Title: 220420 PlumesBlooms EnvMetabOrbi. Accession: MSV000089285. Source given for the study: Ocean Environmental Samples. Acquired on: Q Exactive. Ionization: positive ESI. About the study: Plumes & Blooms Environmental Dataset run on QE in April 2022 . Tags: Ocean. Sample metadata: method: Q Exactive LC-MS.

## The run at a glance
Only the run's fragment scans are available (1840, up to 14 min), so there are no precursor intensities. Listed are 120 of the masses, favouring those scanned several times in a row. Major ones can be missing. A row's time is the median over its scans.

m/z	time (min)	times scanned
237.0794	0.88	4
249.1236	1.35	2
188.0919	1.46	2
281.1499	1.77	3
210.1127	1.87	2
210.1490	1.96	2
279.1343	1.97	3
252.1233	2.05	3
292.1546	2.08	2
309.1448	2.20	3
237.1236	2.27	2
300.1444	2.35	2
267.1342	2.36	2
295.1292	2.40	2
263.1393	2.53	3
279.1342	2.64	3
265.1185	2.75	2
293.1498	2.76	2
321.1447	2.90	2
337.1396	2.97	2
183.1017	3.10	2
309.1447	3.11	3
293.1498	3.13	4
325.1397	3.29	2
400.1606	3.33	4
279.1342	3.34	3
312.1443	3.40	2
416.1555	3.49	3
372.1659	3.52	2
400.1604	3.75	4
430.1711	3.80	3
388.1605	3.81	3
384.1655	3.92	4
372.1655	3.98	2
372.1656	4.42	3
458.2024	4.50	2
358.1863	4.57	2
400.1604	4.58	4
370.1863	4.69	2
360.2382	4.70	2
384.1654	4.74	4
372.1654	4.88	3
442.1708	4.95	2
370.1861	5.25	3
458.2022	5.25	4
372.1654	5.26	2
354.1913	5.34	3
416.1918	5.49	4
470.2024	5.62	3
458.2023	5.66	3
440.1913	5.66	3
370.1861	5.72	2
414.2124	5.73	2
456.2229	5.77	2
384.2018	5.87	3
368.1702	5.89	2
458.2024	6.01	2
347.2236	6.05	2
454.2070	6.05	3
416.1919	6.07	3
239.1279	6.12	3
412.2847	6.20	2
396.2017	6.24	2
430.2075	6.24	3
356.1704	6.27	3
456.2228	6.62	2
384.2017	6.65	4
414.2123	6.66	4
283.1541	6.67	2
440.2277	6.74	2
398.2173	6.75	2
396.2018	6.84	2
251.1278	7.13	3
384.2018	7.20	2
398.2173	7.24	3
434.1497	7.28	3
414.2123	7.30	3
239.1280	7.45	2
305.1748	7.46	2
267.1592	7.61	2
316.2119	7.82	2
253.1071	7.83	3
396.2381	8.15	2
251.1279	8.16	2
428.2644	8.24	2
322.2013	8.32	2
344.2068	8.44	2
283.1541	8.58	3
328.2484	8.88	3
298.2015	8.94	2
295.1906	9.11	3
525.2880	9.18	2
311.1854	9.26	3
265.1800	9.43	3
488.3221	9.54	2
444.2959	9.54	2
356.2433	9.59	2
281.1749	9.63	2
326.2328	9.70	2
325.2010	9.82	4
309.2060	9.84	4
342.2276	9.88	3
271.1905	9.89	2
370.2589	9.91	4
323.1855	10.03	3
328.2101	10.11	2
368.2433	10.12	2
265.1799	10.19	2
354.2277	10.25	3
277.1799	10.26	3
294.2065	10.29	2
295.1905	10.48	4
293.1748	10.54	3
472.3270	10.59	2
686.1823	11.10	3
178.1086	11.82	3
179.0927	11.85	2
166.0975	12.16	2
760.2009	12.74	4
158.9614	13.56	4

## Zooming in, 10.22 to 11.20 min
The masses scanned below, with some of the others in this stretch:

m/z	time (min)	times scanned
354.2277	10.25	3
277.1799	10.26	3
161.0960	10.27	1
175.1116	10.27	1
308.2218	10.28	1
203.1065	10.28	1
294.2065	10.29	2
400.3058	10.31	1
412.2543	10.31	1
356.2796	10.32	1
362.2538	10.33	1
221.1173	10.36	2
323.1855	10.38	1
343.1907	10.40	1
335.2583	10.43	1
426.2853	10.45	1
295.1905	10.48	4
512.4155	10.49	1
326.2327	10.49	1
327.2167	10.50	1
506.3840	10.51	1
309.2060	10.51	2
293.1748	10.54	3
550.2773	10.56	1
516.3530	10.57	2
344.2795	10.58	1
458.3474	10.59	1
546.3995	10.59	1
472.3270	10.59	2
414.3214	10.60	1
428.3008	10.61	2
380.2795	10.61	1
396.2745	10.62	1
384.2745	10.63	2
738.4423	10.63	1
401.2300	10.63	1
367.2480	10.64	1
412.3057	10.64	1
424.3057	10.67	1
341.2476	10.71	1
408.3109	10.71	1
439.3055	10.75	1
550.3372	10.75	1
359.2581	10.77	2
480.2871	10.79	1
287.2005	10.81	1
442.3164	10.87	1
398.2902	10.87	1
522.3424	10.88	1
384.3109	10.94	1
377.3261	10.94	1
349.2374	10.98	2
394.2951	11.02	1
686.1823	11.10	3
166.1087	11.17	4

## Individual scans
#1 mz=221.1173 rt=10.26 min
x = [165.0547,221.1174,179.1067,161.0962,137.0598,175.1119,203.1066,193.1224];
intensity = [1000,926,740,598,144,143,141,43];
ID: The ion is C13H17O3+. (p = 1.00).
Fragment ions:
- m/z 221.1174 C13H17O3+ (precursor)
- m/z 203.1066 C13H15O2+ loss of H2O
- m/z 193.1224 C12H17O2+ loss of CO
- m/z 179.1067 C11H15O2+ loss of C2H2O
- m/z 175.1119 C12H15O+ loss of CH2O2
- m/z 165.0547 C9H9O3+ loss of C4H8
- m/z 161.0962 C11H13O+ loss of C2H4O2
- m/z 137.0598 C8H9O2+ loss of C5H8O

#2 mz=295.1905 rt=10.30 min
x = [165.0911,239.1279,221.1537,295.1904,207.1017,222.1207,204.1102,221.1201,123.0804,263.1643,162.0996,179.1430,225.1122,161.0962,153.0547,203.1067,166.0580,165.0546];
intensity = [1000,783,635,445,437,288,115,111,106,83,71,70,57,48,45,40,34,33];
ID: Likely formula C17H26O4 ([M+H]+, ion C17H27O4+). (p = 0.93).
Fragment ions:
- m/z 295.1904 C17H27O4+ (precursor)
- m/z 263.1643 C16H23O3+ loss of CH4O
- m/z 239.1279 C13H19O4+ loss of C4H8
- m/z 225.1122 C12H17O4+ loss of C5H10
- m/z 221.1537 C14H21O2+ loss of C3H6O2
- m/z 207.1017 C12H15O3+ loss of C5H12O
- m/z 179.1430 C12H19O+
- m/z 165.0911 C10H13O2+
- m/z 161.0962 C11H13O+
- m/z 153.0547 C8H9O3+
- m/z 123.0804 C8H11O+

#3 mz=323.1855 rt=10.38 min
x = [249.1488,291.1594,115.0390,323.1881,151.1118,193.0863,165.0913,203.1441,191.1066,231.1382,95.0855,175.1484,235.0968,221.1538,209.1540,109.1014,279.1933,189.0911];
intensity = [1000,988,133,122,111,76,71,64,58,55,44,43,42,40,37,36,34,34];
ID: Likely formula C18H26O5 ([M+H]+, ion C18H27O5+). (p = 0.83).
Fragment ions:
- m/z 323.1881 C18H27O5+ (precursor)
- m/z 291.1594 C17H23O4+ loss of CH4O
- m/z 249.1488 C15H21O3+ loss of C3H6O2
- m/z 235.0968 C13H15O4+ loss of C5H12O
- m/z 231.1382 C15H19O2+ loss of C3H8O3
- m/z 221.1538 C14H21O2+
- m/z 203.1441 C14H19O+
- m/z 193.0863 C11H13O3+
- m/z 191.1066 C12H15O2+
- m/z 175.1484 C13H19+
- m/z 165.0913 C10H13O2+
- m/z 151.1118 C10H15O+
- m/z 115.0390 C5H7O3+
- m/z 95.0855 C7H11+

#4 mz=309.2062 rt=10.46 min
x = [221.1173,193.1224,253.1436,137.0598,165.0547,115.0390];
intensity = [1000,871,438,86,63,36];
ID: The ion is C18H29O4+. (p = 0.99).
Fragment ions:
- m/z 253.1436 C14H21O4+ loss of C4H8
- m/z 221.1173 C13H17O3+ loss of C5H12O
- m/z 193.1224 C12H17O2+
- m/z 165.0547 C9H9O3+
- m/z 137.0598 C8H9O2+

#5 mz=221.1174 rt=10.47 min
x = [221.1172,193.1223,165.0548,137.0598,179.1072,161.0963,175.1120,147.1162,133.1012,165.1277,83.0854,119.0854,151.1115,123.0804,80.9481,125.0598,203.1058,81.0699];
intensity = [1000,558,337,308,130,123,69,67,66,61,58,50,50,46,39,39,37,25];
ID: The ion is C13H17O3+. (p = 1.00).
Fragment ions:
- m/z 221.1172 C13H17O3+ (precursor)
- m/z 193.1223 C12H17O2+ loss of CO
- m/z 179.1072 C11H15O2+ loss of C2H2O
- m/z 175.1120 C12H15O+ loss of CH2O2
- m/z 165.1277 C11H17O+ loss of C2O2
- m/z 165.0548 C9H9O3+ loss of C4H8
- m/z 161.0963 C11H13O+ loss of C2H4O2
- m/z 151.1115 C10H15O+ loss of C3H2O2
- m/z 147.1162 C11H15+ loss of C2H2O3
- m/z 137.0598 C8H9O2+ loss of C5H8O
- m/z 133.1012 C10H13+ loss of C3H4O3
- m/z 125.0598 C7H9O2+ loss of C6H8O
- m/z 123.0804 C8H11O+ loss of C5H6O2
- m/z 119.0854 C9H11+
- m/z 83.0854 C6H11+
- m/z 81.0699 C6H9+

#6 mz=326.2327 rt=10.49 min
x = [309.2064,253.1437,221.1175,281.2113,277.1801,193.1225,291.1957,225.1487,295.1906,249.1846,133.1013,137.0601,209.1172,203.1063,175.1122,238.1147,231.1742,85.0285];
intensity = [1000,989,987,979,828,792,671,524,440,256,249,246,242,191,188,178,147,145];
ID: Likely formula C18H28O4 ([M+NH4]+, ion C18H32NO4+). (p = 0.91).
Fragment ions:
- m/z 309.2064 C18H29O4+ loss of NH3
- m/z 295.1906 C17H27O4+ loss of CH5N
- m/z 291.1957 C18H27O3+ loss of H2O + NH3
- m/z 281.2113 C17H29O3+ loss of CH3NO
- m/z 277.1801 C17H25O3+
- m/z 253.1437 C14H21O4+ loss of C4H11N
- m/z 249.1846 C16H25O2+ loss of C2H7NO2
- m/z 231.1742 C16H23O+
- m/z 225.1487 C13H21O3+
- m/z 209.1172 C12H17O3+
- m/z 193.1225 C12H17O2+
- m/z 175.1122 C12H15O+
- m/z 137.0601 C8H9O2+
- m/z 133.1013 C10H13+
- m/z 85.0285 C4H5O2+

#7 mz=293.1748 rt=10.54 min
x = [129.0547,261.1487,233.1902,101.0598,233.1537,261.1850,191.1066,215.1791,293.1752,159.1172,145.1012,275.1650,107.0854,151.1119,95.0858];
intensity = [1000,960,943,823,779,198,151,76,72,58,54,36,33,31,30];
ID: The ion is C17H25O4+. (p = 1.00).
Fragment ions:
- m/z 293.1752 C17H25O4+ (precursor)
- m/z 261.1487 C16H21O3+ loss of CH4O
- m/z 233.1537 C15H21O2+ loss of C2H4O2
- m/z 215.1791 C16H23+ loss of CH2O4
- m/z 191.1066 C12H15O2+
- m/z 159.1172 C12H15+
- m/z 145.1012 C11H13+
- m/z 129.0547 C6H9O3+
- m/z 101.0598 C5H9O2+

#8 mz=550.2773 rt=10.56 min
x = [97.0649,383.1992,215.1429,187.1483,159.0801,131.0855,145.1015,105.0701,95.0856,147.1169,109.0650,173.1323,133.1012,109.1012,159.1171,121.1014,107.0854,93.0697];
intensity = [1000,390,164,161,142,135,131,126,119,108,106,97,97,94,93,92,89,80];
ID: Tentative formulas, best first: C25H45NO10P+ 0.67; C30H41NNaO7+ 0.14. Assuming C25H45NO10P+: fragments: 383.1992 C20H32O5P+, 215.1429 C15H19O+, 187.1483 C14H19+, 173.1323 C13H17+, 159.1171 C12H15+, 159.0801 C11H11O+, 147.1169 C11H15+, 145.1015 C11H13+, 133.1012 C10H13+, 131.0855 C10H11+, 121.1014 C9H13+, 109.1012 C8H13+, 109.0650 C7H9O+, 107.0854 C8H11+, 105.0701 C8H9+, 97.0649 C6H9O+, 95.0856 C7H11+, 93.0697 C7H9+. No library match.

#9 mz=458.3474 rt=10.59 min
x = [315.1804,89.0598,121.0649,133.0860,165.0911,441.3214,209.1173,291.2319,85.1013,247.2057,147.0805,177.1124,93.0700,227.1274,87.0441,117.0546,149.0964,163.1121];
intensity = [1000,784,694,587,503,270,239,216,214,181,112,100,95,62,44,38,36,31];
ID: Likely formula C25H44O6 ([M+NH4]+, ion C25H48NO6+). (p = 1.00).
Chance of each structure for C25H44O6 [M+NH4]+:
- CCCCCCC(C)(C)c1ccc(OCCOCCOCCOCCOCCO)cc1, p=0.28
- CCCCCCCCCc1ccc(OCCOCCOCCOCCOCCO)cc1, p=0.14
- something else, p=0.58
Fragment ions:
- m/z 441.3214 C25H45O6+ loss of NH3
- m/z 315.1804 C16H27O6+
- m/z 247.2057 C17H27O+
- m/z 227.1274 C12H19O4+
- m/z 209.1173 C12H17O3+
- m/z 165.0911 C10H13O2+
- m/z 147.0805 C10H11O+
- m/z 121.0649 C8H9O+
- m/z 93.0700 C7H9+
- m/z 87.0441 C4H7O2+
- m/z 85.1013 C6H13+

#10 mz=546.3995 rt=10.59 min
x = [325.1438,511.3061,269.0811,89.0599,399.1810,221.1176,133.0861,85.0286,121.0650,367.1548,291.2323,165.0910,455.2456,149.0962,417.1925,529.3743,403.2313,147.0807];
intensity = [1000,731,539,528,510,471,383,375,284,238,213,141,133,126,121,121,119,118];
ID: Tentative composition C29H56NO8+. A better scan would help confirm this.

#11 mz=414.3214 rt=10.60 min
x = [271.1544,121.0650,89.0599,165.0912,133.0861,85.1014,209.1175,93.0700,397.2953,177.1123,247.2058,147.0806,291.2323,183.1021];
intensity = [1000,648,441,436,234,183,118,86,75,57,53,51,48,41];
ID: Likely formula C23H40O5 ([M+NH4]+, ion C23H44NO5+). (p = 1.00).
Fragment ions:
- m/z 397.2953 C23H41O5+ loss of NH3
- m/z 271.1544 C14H23O5+
- m/z 209.1175 C12H17O3+
- m/z 183.1021 C10H15O3+
- m/z 165.0912 C10H13O2+
- m/z 147.0806 C10H11O+
- m/z 121.0650 C8H9O+
- m/z 93.0700 C7H9+
- m/z 85.1014 C6H13+

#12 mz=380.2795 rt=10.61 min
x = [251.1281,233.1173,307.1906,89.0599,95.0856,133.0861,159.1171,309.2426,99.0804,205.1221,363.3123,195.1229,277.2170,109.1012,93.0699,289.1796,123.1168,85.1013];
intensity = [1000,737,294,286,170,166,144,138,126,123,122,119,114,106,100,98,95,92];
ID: Likely formula C22H34O4 ([M+NH4]+, ion C22H38NO4+). (p = 0.89).
Fragment ions:
- m/z 309.2426 C19H33O3+ loss of C3H5NO
- m/z 307.1906 C18H27O4+ loss of C4H11N
- m/z 277.2170 C18H29O2+
- m/z 251.1281 C14H19O4+
- m/z 205.1221 C13H17O2+
- m/z 159.1171 C12H15+
- m/z 123.1168 C9H15+
- m/z 109.1012 C8H13+
- m/z 99.0804 C6H11O+
- m/z 95.0856 C7H11+
- m/z 93.0699 C7H9+
- m/z 85.1013 C6H13+

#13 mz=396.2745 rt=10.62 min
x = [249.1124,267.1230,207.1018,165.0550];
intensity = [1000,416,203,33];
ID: Tentative composition C22H38NO5+. Some main peaks are unassigned, so the spectrum may be mixed.

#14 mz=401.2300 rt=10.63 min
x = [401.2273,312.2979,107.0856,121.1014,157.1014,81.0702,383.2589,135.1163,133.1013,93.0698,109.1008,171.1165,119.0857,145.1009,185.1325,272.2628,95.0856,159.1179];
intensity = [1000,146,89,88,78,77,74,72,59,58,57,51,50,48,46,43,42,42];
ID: Small ions: 171.1165 C13H15+, 157.1014 C12H13+, 145.1009 C11H13+, 133.1013 C10H13+, 121.1014 C9H13+, 119.0857 C9H11+, 107.0856 C8H11+, 95.0856 C7H11+, 93.0698 C7H9+, 81.0702 C6H9+. No confident formula. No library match.

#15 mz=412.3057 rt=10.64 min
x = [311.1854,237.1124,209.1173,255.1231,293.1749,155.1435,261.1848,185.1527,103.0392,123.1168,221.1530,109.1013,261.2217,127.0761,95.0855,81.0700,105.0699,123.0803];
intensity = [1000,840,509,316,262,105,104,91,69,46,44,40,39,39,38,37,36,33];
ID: Likely formula C23H38O5 ([M+NH4]+, ion C23H42NO5+). (p = 0.79).
Fragment ions:
- m/z 311.1854 C17H27O5+
- m/z 255.1231 C13H19O5+
- m/z 221.1530 C14H21O2+
- m/z 209.1173 C12H17O3+
- m/z 155.1435 C10H19O+
- m/z 123.1168 C9H15+
- m/z 103.0392 C4H7O3+

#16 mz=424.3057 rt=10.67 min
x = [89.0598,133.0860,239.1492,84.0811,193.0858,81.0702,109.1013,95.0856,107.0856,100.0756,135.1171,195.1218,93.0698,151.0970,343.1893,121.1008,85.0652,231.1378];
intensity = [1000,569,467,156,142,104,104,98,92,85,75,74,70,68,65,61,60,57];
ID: Tentative composition C24H42NO5+. (p = 0.56).
Fragment ions:
- m/z 231.1378 C15H19O2+
- m/z 193.0858 C11H13O3+
- m/z 151.0970 C6H15O4+
- m/z 135.1171 C10H15+
- m/z 121.1008 C9H13+
- m/z 109.1013 C8H13+
- m/z 107.0856 C8H11+
- m/z 100.0756 C5H10NO+
- m/z 95.0856 C7H11+
- m/z 93.0698 C7H9+
- m/z 85.0652 C5H9O+
- m/z 84.0811 C5H10N+
- m/z 81.0702 C6H9+

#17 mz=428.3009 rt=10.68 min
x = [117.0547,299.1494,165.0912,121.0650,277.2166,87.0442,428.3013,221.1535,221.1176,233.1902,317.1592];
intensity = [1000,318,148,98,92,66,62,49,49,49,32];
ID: Likely formula C23H38O6 ([M+NH4]+, ion C23H42NO6+). (p = 0.99).
Chance of each structure for C23H38O6 [M+NH4]+:
- COC(=O)COCCOCCOCCOc1ccc(C(C)(C)CC(C)(C)C)cc1 (in silico), p=0.20
- CCCCCCCCc1ccc(OCCOCCOCCOCC(=O)OC)cc1, p=0.04
- something else, p=0.76
Fragment ions:
- m/z 428.3013 C23H42NO6+ (precursor)
- m/z 299.1494 C15H23O6+
- m/z 277.2166 C18H29O2+
- m/z 233.1902 C16H25O+
- m/z 221.1535 C14H21O2+
- m/z 221.1176 C13H17O3+
- m/z 165.0912 C10H13O2+
- m/z 121.0650 C8H9O+
- m/z 117.0547 C5H9O3+
- m/z 87.0442 C4H7O2+

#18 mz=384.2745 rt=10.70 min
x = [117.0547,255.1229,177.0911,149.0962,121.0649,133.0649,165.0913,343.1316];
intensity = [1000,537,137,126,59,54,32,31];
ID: The ion is C21H38NO5+. (p = 1.00).
Fragment ions:
- m/z 255.1229 C13H19O5+
- m/z 177.0911 C11H13O2+
- m/z 149.0962 C10H13O+
- m/z 133.0649 C9H9O+
- m/z 121.0649 C8H9O+
- m/z 117.0547 C5H9O3+

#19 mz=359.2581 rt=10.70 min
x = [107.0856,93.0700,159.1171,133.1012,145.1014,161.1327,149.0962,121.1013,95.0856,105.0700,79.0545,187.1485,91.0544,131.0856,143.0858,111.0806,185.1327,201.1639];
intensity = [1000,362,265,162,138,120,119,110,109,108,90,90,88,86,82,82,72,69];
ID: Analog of Bufalin (CC12CCC(O)CC1CCC1C2CCC2(C)C(c3ccc(=O)oc3)CCC12O); mass difference -27.9949, -CO. So [M+H]+ of C23H34O3. Treat the relationship as a lead only.
Fragment ions:
- m/z 187.1485 C14H19+
- m/z 185.1327 C14H17+
- m/z 161.1327 C12H17+
- m/z 159.1171 C12H15+
- m/z 145.1014 C11H13+
- m/z 143.0858 C11H11+
- m/z 133.1012 C10H13+
- m/z 131.0856 C10H11+
- m/z 121.1013 C9H13+
- m/z 107.0856 C8H11+
- m/z 105.0700 C8H9+
- m/z 95.0856 C7H11+
- m/z 93.0700 C7H9+
- m/z 91.0544 C7H7+
- m/z 79.0545 C6H7+

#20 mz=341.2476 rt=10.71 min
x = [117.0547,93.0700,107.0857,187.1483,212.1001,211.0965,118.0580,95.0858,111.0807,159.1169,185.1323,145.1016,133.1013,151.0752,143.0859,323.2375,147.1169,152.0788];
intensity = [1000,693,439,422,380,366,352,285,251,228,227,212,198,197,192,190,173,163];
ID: Appears at about the same time as scan 19, and together they fit one molecule, C23H34O3, as [M+H]+ there and [M+H-H2O]+ here. So this ion is probably C23H33O2+.
Fragment ions:
- m/z 323.2375 C23H31O+ loss of H2O
- m/z 187.1483 C14H19+
- m/z 185.1323 C14H17+
- m/z 159.1169 C12H15+
- m/z 151.0752 C9H11O2+
- m/z 147.1169 C11H15+
- m/z 145.1016 C11H13+
- m/z 143.0859 C11H11+
- m/z 133.1013 C10H13+
- m/z 111.0807 C7H11O+
- m/z 107.0857 C8H11+
- m/z 95.0858 C7H11+
- m/z 93.0700 C7H9+

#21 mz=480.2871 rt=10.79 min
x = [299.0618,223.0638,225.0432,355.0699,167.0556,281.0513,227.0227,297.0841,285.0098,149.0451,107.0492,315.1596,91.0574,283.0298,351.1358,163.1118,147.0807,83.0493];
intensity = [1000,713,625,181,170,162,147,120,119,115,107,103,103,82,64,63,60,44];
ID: Small ions: 163.1118 C11H15O+, 107.0492 C7H7O+. No confident formula. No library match.

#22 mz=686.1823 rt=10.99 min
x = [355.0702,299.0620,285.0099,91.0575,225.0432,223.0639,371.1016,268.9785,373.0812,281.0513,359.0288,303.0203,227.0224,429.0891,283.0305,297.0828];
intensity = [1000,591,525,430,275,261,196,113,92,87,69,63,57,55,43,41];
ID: Reads as siloxane background ion. (p = 0.95)

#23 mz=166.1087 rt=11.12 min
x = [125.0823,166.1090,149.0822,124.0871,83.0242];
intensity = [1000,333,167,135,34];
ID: The ion is C7H12N5+. (p = 1.00).
Fragment ions:
- m/z 166.1090 C7H12N5+ (precursor)
- m/z 149.0822 C7H9N4+ loss of NH3
- m/z 125.0823 C5H9N4+ loss of C2H3N
- m/z 124.0871 C6H10N3+ loss of CH2N2

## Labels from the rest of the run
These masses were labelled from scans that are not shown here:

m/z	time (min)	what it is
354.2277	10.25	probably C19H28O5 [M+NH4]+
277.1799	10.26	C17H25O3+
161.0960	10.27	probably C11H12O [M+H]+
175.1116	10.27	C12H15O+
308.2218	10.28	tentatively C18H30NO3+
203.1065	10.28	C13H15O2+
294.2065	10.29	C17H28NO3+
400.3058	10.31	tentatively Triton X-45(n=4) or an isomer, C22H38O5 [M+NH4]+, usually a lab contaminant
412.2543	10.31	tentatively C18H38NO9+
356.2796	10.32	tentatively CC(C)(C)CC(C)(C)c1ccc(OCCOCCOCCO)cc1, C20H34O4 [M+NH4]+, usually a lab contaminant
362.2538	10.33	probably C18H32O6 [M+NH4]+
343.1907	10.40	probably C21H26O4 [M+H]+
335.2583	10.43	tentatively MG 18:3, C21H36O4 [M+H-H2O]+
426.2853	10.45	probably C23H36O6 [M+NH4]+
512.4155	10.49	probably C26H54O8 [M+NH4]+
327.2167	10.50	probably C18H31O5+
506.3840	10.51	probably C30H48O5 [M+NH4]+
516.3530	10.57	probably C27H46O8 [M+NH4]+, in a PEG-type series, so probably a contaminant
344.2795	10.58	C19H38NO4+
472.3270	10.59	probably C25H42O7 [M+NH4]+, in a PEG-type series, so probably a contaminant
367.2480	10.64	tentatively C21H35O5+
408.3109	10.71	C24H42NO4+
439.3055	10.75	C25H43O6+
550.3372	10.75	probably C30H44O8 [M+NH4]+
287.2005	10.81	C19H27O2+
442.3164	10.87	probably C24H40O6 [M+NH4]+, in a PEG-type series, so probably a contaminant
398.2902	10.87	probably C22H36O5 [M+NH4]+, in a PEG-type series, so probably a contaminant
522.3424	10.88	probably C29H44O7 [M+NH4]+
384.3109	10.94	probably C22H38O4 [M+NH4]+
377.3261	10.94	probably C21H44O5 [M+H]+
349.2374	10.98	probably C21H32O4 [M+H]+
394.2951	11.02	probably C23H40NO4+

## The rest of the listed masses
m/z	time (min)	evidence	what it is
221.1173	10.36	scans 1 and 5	C13H17O3+
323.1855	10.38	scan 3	probably C18H26O5 [M+H]+
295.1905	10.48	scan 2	probably C17H26O4 [M+H]+
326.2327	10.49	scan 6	probably C18H28O4 [M+NH4]+
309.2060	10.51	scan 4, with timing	probably [M+H]+ of the molecule that gives 326.2327 (C18H28O4)
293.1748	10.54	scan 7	C17H25O4+
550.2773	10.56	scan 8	no label
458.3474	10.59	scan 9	probably C25H44O6 [M+NH4]+, in a PEG-type series, so probably a contaminant
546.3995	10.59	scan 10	tentatively C29H56NO8+, in a PEG-type series, so probably a contaminant
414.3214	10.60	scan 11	probably C23H40O5 [M+NH4]+, in a PEG-type series, so probably a contaminant
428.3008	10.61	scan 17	probably C23H38O6 [M+NH4]+, in a PEG-type series, so probably a contaminant
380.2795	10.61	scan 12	probably C22H34O4 [M+NH4]+
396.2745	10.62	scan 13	tentatively C22H38NO5+ (the spectrum may be mixed)
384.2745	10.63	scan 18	C21H38NO5+, in a PEG-type series, so probably a contaminant
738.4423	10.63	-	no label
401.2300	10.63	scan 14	no label
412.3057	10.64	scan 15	probably C23H38O5 [M+NH4]+
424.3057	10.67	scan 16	tentatively C24H42NO5+
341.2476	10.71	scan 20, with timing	probably [M+H-H2O]+ of the molecule that gives 359.2581 (C23H34O3)
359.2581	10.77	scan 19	probably C23H34O3 [M+H]+
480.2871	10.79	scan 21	no label
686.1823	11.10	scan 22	probably a siloxane background ion
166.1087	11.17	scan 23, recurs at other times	C7H12N5+ (perhaps background, or a peak's tail)

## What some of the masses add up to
- At 10.49 min, 2 masses probably come from one molecule, C18H28O4: 326.2327 [M+NH4]+ and 309.2060 [M+H]+.
- At 10.77 min, 2 masses probably come from one molecule, C23H34O3: 359.2581 [M+H]+ and 341.2476 [M+H-H2O]+.